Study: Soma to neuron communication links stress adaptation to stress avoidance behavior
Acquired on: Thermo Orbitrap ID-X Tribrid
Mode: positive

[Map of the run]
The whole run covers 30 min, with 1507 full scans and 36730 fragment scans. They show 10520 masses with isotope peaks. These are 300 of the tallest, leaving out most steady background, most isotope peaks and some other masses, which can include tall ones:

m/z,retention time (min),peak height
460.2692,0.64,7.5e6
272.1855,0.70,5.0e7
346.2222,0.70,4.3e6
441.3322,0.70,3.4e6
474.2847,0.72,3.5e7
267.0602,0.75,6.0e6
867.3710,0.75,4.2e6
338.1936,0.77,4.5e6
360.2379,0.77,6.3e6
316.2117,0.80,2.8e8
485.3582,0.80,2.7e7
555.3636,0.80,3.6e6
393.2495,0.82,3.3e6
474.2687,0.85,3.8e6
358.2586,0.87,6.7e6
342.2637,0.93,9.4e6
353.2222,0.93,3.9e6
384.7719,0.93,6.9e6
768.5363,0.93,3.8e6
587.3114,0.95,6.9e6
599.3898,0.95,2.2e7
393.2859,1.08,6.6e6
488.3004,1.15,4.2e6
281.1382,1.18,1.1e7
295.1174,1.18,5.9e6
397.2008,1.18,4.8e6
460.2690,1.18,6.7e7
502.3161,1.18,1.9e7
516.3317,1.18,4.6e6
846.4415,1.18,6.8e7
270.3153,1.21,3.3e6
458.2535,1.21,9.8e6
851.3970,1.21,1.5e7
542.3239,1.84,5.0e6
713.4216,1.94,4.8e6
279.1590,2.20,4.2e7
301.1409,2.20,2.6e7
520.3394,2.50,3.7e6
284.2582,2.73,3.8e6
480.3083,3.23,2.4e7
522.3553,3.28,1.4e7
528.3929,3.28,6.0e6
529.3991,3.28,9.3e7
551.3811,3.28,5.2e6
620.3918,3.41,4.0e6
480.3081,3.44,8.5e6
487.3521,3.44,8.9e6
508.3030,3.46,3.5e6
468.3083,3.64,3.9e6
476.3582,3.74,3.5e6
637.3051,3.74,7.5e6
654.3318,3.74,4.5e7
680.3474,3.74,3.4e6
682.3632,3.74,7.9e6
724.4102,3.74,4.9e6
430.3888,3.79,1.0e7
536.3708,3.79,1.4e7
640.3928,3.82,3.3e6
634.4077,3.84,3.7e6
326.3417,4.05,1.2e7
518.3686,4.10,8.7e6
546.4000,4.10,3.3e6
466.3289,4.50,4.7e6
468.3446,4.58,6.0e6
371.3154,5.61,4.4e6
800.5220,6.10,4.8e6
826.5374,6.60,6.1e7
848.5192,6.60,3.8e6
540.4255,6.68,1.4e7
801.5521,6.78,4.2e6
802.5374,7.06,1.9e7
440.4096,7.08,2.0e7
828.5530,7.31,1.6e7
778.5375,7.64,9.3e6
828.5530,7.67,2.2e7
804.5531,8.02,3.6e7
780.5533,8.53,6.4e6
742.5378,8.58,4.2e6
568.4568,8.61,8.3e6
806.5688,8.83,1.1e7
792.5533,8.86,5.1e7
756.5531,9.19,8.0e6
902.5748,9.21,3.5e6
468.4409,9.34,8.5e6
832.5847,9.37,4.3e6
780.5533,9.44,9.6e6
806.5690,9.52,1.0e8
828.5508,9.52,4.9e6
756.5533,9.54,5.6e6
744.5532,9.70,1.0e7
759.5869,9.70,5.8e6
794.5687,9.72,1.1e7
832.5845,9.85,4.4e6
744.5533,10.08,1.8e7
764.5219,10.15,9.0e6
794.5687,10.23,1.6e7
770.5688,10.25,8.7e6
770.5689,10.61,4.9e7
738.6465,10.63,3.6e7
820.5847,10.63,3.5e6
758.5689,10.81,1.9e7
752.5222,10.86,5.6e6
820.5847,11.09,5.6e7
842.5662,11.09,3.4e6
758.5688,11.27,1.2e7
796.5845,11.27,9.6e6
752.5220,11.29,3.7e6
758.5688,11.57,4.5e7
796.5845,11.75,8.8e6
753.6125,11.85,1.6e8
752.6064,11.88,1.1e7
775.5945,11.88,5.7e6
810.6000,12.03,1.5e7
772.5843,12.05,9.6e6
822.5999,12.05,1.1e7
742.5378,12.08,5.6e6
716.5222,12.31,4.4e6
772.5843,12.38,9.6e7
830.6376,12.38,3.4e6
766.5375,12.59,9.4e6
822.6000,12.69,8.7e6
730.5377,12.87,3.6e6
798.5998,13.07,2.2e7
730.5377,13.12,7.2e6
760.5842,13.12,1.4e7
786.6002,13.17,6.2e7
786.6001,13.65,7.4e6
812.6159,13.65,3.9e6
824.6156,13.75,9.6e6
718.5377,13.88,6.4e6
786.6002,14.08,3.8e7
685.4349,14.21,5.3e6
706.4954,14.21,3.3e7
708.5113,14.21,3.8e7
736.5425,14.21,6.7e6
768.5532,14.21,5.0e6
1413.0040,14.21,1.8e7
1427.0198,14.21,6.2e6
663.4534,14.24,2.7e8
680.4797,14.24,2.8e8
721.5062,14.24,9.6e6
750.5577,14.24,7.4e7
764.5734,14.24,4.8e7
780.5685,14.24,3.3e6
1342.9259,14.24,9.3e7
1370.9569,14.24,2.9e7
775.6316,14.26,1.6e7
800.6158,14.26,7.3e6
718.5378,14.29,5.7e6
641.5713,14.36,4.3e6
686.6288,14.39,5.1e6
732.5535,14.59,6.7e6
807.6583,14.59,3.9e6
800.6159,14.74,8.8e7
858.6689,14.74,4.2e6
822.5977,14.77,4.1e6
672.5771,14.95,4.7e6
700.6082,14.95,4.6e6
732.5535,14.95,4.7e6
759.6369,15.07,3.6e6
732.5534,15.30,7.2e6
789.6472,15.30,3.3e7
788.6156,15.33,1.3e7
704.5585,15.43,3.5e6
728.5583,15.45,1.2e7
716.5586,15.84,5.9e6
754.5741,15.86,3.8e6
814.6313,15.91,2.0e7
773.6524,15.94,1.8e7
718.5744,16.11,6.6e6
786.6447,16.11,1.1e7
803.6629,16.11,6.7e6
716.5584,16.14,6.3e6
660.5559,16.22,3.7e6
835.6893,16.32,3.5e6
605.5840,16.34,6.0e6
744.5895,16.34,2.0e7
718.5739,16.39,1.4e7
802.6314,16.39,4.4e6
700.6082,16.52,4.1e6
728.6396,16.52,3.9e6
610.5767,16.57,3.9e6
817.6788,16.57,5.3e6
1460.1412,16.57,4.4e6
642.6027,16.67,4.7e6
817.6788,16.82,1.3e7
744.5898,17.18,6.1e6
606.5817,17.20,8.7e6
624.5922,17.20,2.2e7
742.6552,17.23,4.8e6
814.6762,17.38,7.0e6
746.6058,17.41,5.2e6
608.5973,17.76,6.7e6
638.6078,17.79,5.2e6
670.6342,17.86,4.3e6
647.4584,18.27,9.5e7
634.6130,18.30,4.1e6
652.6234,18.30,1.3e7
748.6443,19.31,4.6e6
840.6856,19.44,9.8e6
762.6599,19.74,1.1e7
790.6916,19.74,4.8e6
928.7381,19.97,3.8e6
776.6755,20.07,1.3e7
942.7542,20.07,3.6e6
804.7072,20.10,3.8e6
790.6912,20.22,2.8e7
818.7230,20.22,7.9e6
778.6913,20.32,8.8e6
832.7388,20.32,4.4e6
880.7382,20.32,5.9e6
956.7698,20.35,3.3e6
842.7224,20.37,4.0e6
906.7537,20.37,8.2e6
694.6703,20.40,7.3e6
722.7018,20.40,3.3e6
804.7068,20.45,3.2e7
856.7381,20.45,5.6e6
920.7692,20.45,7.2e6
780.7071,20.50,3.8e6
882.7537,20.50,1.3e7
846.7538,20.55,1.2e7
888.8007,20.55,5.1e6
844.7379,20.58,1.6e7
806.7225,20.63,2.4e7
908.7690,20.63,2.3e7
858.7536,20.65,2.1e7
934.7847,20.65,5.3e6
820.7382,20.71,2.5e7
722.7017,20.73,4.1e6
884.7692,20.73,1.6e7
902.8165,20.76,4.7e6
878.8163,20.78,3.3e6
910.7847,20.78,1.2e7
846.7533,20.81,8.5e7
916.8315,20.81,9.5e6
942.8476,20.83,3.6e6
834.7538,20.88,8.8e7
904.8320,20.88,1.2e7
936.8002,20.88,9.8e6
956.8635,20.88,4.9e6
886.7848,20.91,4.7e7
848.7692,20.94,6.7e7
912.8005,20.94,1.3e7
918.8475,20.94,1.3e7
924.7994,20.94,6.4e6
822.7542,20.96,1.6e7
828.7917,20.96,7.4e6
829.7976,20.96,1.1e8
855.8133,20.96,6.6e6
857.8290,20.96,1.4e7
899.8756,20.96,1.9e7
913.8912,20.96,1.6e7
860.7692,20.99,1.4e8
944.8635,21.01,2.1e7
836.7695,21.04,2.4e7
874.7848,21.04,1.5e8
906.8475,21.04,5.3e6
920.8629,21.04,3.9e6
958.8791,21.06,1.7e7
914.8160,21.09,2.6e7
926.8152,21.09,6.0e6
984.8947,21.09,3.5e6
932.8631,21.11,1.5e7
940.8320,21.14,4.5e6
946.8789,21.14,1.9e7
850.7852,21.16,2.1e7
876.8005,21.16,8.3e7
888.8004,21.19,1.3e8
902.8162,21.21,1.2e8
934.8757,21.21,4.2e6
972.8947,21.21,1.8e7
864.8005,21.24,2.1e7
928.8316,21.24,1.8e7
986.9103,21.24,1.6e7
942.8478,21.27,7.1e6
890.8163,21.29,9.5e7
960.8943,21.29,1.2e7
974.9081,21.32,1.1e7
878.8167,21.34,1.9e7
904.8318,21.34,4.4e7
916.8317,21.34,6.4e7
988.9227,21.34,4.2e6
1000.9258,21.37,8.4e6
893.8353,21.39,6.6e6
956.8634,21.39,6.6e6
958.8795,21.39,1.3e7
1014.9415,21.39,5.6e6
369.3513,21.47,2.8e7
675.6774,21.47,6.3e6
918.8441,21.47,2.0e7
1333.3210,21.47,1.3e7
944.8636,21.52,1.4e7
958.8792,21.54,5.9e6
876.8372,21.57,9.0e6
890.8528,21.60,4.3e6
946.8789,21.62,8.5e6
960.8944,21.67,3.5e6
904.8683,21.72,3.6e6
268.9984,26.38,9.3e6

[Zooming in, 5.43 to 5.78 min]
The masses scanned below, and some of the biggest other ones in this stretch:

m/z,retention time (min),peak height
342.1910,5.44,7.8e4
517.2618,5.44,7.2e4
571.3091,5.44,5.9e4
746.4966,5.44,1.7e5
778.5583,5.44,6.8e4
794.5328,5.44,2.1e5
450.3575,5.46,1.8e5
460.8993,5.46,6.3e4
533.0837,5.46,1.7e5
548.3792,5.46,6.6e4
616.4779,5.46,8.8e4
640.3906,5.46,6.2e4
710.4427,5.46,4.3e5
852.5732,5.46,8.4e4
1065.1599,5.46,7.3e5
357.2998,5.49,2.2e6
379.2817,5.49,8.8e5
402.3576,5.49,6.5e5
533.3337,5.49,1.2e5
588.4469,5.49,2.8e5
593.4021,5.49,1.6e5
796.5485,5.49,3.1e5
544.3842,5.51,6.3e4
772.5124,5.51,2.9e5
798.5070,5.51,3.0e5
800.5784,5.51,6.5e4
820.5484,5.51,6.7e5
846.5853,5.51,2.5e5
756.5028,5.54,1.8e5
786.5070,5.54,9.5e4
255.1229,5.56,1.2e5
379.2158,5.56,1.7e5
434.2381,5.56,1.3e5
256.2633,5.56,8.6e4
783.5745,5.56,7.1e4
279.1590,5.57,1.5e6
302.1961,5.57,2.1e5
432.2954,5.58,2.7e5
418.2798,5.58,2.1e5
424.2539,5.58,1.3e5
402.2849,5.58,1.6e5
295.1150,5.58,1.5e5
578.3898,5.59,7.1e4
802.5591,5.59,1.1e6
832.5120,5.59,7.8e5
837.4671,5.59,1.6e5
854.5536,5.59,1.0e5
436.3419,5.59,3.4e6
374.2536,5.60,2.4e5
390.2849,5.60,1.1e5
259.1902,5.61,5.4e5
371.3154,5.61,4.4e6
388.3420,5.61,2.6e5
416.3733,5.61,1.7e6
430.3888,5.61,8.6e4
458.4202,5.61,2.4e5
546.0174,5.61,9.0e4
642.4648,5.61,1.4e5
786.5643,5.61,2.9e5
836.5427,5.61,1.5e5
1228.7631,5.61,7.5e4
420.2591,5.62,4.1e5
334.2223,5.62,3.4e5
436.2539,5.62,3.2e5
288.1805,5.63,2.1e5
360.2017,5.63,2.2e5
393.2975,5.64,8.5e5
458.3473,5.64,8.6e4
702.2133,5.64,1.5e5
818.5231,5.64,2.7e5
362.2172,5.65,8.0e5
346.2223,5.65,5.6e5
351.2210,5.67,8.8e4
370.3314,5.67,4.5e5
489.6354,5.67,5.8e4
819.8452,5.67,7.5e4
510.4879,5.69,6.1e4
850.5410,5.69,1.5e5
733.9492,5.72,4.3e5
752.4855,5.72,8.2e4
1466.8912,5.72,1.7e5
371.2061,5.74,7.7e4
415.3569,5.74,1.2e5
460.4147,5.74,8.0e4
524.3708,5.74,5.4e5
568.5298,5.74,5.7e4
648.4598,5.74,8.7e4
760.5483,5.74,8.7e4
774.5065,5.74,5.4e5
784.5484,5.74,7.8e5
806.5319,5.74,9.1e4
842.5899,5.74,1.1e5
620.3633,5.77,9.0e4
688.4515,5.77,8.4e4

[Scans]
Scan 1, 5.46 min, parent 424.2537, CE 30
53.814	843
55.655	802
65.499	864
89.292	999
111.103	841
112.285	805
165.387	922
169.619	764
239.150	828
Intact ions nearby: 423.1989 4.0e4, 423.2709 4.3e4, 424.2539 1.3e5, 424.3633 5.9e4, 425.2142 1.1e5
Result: Ion formula probably C19H38NO9+. Another ion of the same compound would help confirm this. Much of the strong signal is not assigned to this ion.

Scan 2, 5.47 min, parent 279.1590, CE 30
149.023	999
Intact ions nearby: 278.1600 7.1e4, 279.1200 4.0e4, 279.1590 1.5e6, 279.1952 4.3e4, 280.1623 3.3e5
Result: Ion C16H23O4+, likely [M+H]+ of C16H22O4; structure open. Estimated probability 0.73. Likely class: Benzene and substituted derivatives.
Possible structures for C16H22O4 [M+H]+ (probability):
  Dibutyl phthalate, CCCCOC(=O)c1ccccc1C(=O)OCCCC 26%
  Diisobutyl phthalate, CC(C)COC(=O)c1ccccc1C(=O)OCC(C)C 12%
  Octyl hydrogen phthalate, CCCCCCCCOC(=O)c1ccccc1C(=O)O 7%
  other 55%
Annotated peaks:
  149.023 C8H5O3+

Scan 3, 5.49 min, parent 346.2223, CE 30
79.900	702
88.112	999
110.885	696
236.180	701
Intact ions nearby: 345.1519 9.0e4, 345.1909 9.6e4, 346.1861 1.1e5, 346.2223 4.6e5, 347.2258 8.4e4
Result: Ion formula probably C17H32NO6+. A better scan would help confirm this. Much of the strong signal is not assigned to this ion.

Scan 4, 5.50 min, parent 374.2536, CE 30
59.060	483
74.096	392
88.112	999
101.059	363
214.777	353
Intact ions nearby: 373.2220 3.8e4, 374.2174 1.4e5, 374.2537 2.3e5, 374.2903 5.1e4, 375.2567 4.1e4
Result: Ion formula probably C19H36NO6+. A better scan would help confirm this. Estimated probability 0.88. The spectrum may be mixed.
Annotated peaks:
  101.059 C5H9O2+
  88.112 C5H14N+
  74.096 C4H12N+

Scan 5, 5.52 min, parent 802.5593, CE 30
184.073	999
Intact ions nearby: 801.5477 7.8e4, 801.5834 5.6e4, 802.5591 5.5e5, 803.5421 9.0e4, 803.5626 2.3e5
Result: Ion formula probably C43H81NO10P+.
Annotated peaks:
  184.073 C5H15NO4P+

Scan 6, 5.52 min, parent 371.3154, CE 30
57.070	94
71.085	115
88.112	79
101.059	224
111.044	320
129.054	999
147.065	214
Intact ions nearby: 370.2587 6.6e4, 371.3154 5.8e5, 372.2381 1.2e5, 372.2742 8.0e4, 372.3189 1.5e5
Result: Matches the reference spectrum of Di(2-ethylhexyl) adipate. Formula C22H42O4, ion [M+H]+, structure CCCCC(CC)COC(=O)CCCCC(=O)OCC(CC)CCCC. Compound class: Lipids and lipid-like molecules > Fatty Acyls.
Annotated peaks:
  147.065 C6H11O4+
  129.054 C6H9O3+
  111.044 C6H7O2+
  101.059 C5H9O2+
  71.085 C5H11+
  57.070 C4H9+ from *CCCC

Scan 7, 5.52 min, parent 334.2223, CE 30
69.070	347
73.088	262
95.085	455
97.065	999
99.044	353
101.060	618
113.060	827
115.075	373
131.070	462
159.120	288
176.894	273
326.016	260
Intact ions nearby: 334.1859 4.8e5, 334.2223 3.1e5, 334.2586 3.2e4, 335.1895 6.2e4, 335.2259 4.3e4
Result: Composition C16H32NO6+; not identified further. Estimated probability 0.96.
Annotated peaks:
  131.070 C6H11O3+
  115.075 C6H11O2+
  113.060 C6H9O2+
  101.060 C5H9O2+
  99.044 C5H7O2+
  97.065 C6H9O+
  95.085 C7H11+
  69.070 C5H9+

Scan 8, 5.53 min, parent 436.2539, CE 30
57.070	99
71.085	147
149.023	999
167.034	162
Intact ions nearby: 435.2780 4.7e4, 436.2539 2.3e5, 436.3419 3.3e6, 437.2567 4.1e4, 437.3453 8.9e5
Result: Fragments with one fitting formula: 71.085 C5H11+, 57.070 C4H9+. The spectrum may be mixed.

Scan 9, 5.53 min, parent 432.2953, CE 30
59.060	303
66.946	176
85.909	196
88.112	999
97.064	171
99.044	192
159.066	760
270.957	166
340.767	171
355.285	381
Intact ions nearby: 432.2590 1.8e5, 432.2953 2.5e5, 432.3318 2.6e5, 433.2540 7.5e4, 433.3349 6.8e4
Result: Ion formula probably C22H42NO7+. A better scan would help confirm this. The spectrum may be mixed.

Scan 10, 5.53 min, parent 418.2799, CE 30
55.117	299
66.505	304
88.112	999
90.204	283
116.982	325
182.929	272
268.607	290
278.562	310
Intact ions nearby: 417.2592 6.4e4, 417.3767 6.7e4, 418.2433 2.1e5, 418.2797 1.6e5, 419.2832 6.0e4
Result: Ion formula probably C21H40NO7+. A better scan would help confirm this. Much of the strong signal is not assigned to this ion. The spectrum may be mixed.

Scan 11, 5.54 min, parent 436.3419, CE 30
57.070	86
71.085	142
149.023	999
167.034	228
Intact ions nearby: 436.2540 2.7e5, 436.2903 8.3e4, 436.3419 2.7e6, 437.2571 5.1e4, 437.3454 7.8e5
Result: Ion C26H46NO4+, likely [M+NH4]+ of C26H42O4; structure open. Estimated probability 0.97. Likely class: Benzene and substituted derivatives.
Annotated peaks:
  167.034 C8H7O4+
  149.023 C8H5O3+
  71.085 C5H11+
  57.070 C4H9+

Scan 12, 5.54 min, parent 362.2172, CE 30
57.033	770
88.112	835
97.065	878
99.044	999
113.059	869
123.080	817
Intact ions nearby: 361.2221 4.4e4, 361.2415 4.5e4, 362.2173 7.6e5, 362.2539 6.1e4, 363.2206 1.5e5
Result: Ion formula probably C17H32NO7+. Estimated probability 0.65.
Annotated peaks:
  123.080 C8H11O+
  113.059 C6H9O2+
  99.044 C5H7O2+
  97.065 C6H9O+
  88.112 C5H14N+
  57.033 C3H5O+

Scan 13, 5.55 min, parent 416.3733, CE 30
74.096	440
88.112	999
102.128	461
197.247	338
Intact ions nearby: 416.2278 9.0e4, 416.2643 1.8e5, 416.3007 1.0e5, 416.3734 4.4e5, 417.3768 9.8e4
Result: Composition C24H50NO4+; not identified further. Estimated probability 0.91.
Annotated peaks:
  102.128 C6H16N+
  88.112 C5H14N+
  74.096 C4H12N+

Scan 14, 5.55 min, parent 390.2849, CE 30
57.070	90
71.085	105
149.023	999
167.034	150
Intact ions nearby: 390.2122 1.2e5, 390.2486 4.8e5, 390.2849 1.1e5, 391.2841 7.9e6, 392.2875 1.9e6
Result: Ion formula probably C20H40NO6+. Another ion of the same compound would help confirm this. Estimated probability 0.74. The spectrum may be mixed.
Annotated peaks:
  167.034 C8H7O4+
  149.023 C8H5O3+
  71.085 C5H11+
  57.070 C4H9+

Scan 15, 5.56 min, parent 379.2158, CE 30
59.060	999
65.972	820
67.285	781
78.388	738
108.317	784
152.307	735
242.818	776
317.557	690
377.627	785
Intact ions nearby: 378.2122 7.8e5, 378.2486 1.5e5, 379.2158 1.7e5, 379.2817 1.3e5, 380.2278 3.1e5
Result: Ion formula probably C17H32NO8+. What was isolated is the M+1 isotope of that ion. The spectrum may be mixed.

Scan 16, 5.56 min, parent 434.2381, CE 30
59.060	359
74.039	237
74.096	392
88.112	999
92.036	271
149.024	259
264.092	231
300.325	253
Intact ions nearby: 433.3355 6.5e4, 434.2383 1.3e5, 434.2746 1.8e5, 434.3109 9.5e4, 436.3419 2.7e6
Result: Fragments with one fitting formula: 88.112 C5H14N+, 74.096 C4H12N+, 59.060 C2H7N2+. The spectrum may be mixed.

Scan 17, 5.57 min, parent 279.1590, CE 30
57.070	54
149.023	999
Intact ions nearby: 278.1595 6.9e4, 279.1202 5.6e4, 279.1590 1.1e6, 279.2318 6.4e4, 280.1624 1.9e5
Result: Ion C16H23O4+, likely [M+H]+ of C16H22O4; structure open. Estimated probability 0.94. Likely class: Benzene and substituted derivatives.
Annotated peaks:
  149.023 C8H5O3+
  57.070 C4H9+

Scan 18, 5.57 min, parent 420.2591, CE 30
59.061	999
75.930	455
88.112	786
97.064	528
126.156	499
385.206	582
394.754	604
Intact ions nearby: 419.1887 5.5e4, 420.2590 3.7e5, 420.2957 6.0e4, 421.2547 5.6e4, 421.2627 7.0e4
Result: Composition C20H38NO8+; not identified further. A better scan would help confirm this. Much of the strong signal is not assigned to this ion.

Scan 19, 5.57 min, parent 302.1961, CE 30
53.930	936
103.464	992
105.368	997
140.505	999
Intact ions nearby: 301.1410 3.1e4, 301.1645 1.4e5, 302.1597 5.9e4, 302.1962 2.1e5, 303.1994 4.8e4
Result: Ion formula probably C15H28NO5+. A better scan would help confirm this. Much of the strong signal is not assigned to this ion.

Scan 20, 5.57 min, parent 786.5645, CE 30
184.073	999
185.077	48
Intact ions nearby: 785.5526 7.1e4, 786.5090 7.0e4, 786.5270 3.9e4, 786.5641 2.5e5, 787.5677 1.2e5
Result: Ion formula probably C43H81NO9P+.
Annotated peaks:
  184.073 C5H15NO4P+

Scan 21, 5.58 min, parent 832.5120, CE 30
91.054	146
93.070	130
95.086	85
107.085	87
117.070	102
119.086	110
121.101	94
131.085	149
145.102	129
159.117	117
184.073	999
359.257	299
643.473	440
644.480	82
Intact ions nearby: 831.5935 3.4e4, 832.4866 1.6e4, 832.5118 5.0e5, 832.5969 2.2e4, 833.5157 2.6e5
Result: Ion formula probably C46H75NO10P+. Estimated probability 0.79.
Annotated peaks:
  644.480 C39H67NO4P+
  359.257 C23H35O3+
  184.073 C5H15NO4P+
  159.117 C12H15+
  145.102 C11H13+
  131.085 C10H11+
  121.101 C9H13+
  119.086 C9H11+
  117.070 C9H9+
  107.085 C8H11+
  95.086 C7H11+
  93.070 C7H9+
  91.054 C7H7+

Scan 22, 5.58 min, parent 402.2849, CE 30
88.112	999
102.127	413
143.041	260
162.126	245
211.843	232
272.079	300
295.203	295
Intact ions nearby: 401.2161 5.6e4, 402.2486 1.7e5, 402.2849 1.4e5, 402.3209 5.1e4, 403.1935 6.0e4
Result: Ion formula probably C21H40NO6+. Estimated probability 0.66. The spectrum may be mixed.
Annotated peaks:
  102.127 C6H16N+
  88.112 C5H14N+

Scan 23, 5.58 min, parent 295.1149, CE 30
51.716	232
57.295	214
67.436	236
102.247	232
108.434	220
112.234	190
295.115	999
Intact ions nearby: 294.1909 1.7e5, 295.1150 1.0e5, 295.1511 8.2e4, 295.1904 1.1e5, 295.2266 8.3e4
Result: Composition C13H20NaO6+; not identified further. Another ion of the same compound would help confirm this. The spectrum may be mixed.

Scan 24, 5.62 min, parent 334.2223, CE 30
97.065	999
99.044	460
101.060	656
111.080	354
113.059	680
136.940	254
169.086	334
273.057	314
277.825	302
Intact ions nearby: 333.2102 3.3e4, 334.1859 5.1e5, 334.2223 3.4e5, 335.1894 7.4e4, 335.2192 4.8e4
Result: Composition C16H32NO6+; not identified further. Estimated probability 0.92.
Annotated peaks:
  169.086 C9H13O3+
  113.059 C6H9O2+
  111.080 C7H11O+
  101.060 C5H9O2+
  99.044 C5H7O2+
  97.065 C6H9O+

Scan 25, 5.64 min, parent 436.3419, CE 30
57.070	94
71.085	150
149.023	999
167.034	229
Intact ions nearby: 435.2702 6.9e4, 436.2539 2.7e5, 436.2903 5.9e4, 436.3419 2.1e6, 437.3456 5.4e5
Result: Ion C26H46NO4+, likely [M+NH4]+ of C26H42O4; structure open. Estimated probability 0.97. Likely class: Benzene and substituted derivatives.
Annotated peaks:
  167.034 C8H7O4+
  149.023 C8H5O3+
  71.085 C5H11+
  57.070 C4H9+

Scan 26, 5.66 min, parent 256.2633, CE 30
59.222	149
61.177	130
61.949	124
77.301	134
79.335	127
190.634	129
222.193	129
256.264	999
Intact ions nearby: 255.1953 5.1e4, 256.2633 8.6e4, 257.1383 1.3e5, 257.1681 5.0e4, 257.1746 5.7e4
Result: Ion formula probably C16H34NO+. Possibly formed in the source. The spectrum may be mixed.

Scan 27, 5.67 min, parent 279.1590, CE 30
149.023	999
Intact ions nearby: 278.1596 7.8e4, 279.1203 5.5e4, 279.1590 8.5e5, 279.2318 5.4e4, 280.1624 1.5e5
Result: Composition C16H23O4+; not identified further. Estimated probability 0.98. Likely class: Benzene and substituted derivatives. A better scan would help confirm this.
Possible structures for C16H22O4 [M+H]+ (probability):
  Dibutyl phthalate, CCCCOC(=O)c1ccccc1C(=O)OCCCC 23%
  Diisobutyl phthalate, CC(C)COC(=O)c1ccccc1C(=O)OCC(C)C 3%
  other 74%
Annotated peaks:
  149.023 C8H5O3+

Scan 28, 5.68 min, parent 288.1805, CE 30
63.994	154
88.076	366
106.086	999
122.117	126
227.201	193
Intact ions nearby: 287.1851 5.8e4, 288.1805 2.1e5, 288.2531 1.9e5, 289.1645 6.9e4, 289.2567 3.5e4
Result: Composition C14H26NO5+; not identified further. A better scan would help confirm this. Estimated probability 0.96. The spectrum may be mixed.
Annotated peaks:
  106.086 C4H12NO2+
  88.076 C4H10NO+
  63.994 C4O+•

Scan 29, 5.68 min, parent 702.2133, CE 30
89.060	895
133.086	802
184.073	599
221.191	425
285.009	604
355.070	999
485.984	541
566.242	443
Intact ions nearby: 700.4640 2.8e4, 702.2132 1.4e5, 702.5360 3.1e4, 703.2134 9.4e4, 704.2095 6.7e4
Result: Reads as siloxane background ion. A better scan would help confirm this. Estimated probability 0.93.

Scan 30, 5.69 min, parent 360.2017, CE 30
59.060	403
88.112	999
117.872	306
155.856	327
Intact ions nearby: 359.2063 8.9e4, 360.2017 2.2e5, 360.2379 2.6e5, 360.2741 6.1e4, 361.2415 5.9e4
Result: Ion formula probably C17H30NO7+. A better scan would help confirm this. The spectrum may be mixed.

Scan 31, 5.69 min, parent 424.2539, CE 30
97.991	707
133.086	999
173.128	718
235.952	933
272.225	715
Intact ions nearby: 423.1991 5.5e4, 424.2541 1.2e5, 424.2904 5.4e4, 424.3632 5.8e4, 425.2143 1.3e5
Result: Ion formula probably C19H38NO9+. Another ion of the same compound would help confirm this. Much of the strong signal is not assigned to this ion. The spectrum may be mixed.

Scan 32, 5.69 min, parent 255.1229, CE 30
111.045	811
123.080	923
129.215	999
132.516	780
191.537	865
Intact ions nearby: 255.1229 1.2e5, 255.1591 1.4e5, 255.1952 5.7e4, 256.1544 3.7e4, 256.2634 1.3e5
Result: Ion formula probably C13H19O5+. A better scan would help confirm this. Much of the strong signal is not assigned to this ion. The spectrum may be mixed.

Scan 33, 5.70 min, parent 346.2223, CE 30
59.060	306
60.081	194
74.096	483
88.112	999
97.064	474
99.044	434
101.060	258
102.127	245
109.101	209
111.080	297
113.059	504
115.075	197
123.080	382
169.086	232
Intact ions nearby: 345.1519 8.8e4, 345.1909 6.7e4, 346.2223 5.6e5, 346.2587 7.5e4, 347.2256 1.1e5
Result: Ion formula probably C17H32NO6+. A better scan would help confirm this. Estimated probability 0.87.
Annotated peaks:
  169.086 C9H13O3+
  123.080 C8H11O+
  115.075 C6H11O2+
  113.059 C6H9O2+
  111.080 C7H11O+
  109.101 C8H13+
  102.127 C6H16N+
  101.060 C5H9O2+
  99.044 C5H7O2+
  97.064 C6H9O+
  88.112 C5H14N+
  74.096 C4H12N+
  60.081 C3H10N+

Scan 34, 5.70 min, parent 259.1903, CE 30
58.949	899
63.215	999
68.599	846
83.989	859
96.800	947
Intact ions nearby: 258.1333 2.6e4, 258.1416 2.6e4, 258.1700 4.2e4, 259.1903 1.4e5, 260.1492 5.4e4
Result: Composition C14H27O4+; not identified further. A better scan would help confirm this. Much of the strong signal is not assigned to this ion.

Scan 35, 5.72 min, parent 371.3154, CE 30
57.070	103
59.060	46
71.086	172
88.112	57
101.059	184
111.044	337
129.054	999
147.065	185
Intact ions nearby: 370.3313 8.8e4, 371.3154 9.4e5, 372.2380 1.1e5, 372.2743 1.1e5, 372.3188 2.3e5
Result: Level 2: Di(2-ethylhexyl) adipate | C22H42O4 | [M+H]+ | CCCCC(CC)COC(=O)CCCCC(=O)OCC(CC)CCCC. Belongs to Fatty Acyls.
Annotated peaks:
  147.065 C6H11O4+
  129.054 C6H9O3+
  111.044 C6H7O2+
  101.059 C5H9O2+
  71.086 C5H11+
  57.070 C4H9+ from *CCCC

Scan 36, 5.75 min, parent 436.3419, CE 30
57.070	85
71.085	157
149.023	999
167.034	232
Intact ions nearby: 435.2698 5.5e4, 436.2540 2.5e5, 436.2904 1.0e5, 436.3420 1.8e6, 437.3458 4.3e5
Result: Ion C26H46NO4+, likely [M+NH4]+ of C26H42O4; structure open. Estimated probability 0.97.
Annotated peaks:
  167.034 C8H7O4+
  149.023 C8H5O3+
  71.085 C5H11+
  57.070 C4H9+

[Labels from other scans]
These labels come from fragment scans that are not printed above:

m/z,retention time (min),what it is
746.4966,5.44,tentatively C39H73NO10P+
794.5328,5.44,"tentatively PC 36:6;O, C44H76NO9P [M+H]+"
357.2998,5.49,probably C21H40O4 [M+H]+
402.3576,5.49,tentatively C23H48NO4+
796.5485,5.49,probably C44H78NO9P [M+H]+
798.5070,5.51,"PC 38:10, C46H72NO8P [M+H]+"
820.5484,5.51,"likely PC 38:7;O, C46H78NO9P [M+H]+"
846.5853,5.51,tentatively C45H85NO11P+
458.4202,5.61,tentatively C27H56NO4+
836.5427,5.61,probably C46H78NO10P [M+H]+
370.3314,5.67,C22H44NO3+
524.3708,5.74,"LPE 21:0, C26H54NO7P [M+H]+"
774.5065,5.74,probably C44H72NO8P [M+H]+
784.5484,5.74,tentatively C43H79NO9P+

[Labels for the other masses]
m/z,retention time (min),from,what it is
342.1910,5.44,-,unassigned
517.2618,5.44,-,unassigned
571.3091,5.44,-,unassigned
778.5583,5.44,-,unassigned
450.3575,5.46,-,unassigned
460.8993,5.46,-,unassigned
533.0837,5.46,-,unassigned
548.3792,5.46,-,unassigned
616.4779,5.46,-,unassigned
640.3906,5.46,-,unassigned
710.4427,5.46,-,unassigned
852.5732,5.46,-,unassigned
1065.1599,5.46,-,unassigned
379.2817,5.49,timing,probably [M+Na]+ of the molecule that gives 357.2998 (C21H40O4)
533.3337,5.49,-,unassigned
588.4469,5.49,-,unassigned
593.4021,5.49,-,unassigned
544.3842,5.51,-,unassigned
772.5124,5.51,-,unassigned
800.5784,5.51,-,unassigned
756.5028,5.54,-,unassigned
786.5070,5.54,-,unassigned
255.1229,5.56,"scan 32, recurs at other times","tentatively C13H19O5+ (the spectrum may be mixed) (perhaps background, or a peak's tail)"
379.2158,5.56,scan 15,perhaps an isotope peak of C17H32NO8+
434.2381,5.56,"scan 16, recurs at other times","unassigned (perhaps background, or a peak's tail)"
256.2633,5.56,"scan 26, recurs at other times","tentatively C16H34NO+ (the spectrum may be mixed) (perhaps background, or a peak's tail)"
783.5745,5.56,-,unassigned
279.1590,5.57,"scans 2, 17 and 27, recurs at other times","probably C16H22O4 [M+H]+ (perhaps background, or a peak's tail)"
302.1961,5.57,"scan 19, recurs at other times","tentatively C15H28NO5+ (the spectrum may be mixed) (perhaps background, or a peak's tail)"
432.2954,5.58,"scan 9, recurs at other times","tentatively C22H42NO7+ (the spectrum may be mixed) (perhaps background, or a peak's tail)"
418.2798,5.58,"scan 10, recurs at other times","tentatively C21H40NO7+ (the spectrum may be mixed) (perhaps background, or a peak's tail)"
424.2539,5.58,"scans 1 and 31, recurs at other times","tentatively C19H38NO9+ (the spectrum may be mixed) (perhaps background, or a peak's tail)"
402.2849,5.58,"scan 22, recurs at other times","tentatively C21H40NO6+ (the spectrum may be mixed) (perhaps background, or a peak's tail)"
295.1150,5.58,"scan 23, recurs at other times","probably C13H20NaO6+ (the spectrum may be mixed) (perhaps background, or a peak's tail)"
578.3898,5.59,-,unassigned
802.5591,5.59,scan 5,tentatively C43H81NO10P+
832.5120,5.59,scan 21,tentatively C46H75NO10P+
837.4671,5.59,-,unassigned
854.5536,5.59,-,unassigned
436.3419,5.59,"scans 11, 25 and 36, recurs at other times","probably C26H42O4 [M+NH4]+ (perhaps background, or a peak's tail)"
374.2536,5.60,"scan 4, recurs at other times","tentatively C19H36NO6+ (the spectrum may be mixed) (perhaps background, or a peak's tail)"
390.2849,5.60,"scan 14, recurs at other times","tentatively C20H40NO6+ (the spectrum may be mixed) (perhaps background, or a peak's tail)"
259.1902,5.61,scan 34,probably C14H27O4+ (the spectrum may be mixed)
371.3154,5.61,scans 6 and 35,"putatively Di(2-ethylhexyl) adipate, C22H42O4 [M+H]+, usually a lab contaminant"
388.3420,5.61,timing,"probably [M+NH4]+ of the molecule that gives 371.3154 (putatively Di(2-ethylhexyl) adipate), usually a lab contaminant"
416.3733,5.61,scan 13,C24H50NO4+
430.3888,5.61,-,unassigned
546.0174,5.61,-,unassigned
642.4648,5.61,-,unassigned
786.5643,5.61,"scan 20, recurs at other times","tentatively C43H81NO9P+ (perhaps background, or a peak's tail)"
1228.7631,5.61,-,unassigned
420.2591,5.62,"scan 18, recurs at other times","probably C20H38NO8+ (the spectrum may be mixed) (perhaps background, or a peak's tail)"
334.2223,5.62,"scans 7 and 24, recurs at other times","C16H32NO6+ (perhaps background, or a peak's tail)"
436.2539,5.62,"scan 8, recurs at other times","unassigned (perhaps background, or a peak's tail)"
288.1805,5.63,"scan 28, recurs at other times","probably C14H26NO5+ (the spectrum may be mixed) (perhaps background, or a peak's tail)"
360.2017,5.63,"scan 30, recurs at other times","tentatively C17H30NO7+ (the spectrum may be mixed) (perhaps background, or a peak's tail)"
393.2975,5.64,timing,"probably [M+Na]+ of the molecule that gives 371.3154 (putatively Di(2-ethylhexyl) adipate), usually a lab contaminant"
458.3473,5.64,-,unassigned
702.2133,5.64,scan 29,probably a siloxane background ion
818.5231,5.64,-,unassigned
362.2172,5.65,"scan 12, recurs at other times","tentatively C17H32NO7+ (perhaps background, or a peak's tail)"
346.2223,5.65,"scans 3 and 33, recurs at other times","tentatively C17H32NO6+ (the spectrum may be mixed) (perhaps background, or a peak's tail)"
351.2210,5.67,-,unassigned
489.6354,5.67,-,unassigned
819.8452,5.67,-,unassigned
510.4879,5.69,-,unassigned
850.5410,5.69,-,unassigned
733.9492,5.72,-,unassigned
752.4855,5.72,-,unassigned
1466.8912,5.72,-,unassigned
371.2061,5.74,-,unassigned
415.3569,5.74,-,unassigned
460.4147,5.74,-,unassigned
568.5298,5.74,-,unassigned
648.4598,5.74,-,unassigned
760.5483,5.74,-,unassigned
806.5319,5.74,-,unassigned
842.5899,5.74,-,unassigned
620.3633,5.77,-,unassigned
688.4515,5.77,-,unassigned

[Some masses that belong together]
- At 5.49 min, 2 masses probably come from one molecule, C21H40O4: 357.2998 [M+H]+ and 379.2817 [M+Na]+.
- At 5.61 min, 3 masses probably come from one molecule, putatively Di(2-ethylhexyl) adipate (C22H42O4), usually a lab contaminant: 371.3154 [M+H]+, 393.2975 [M+Na]+ and 388.3420 [M+NH4]+.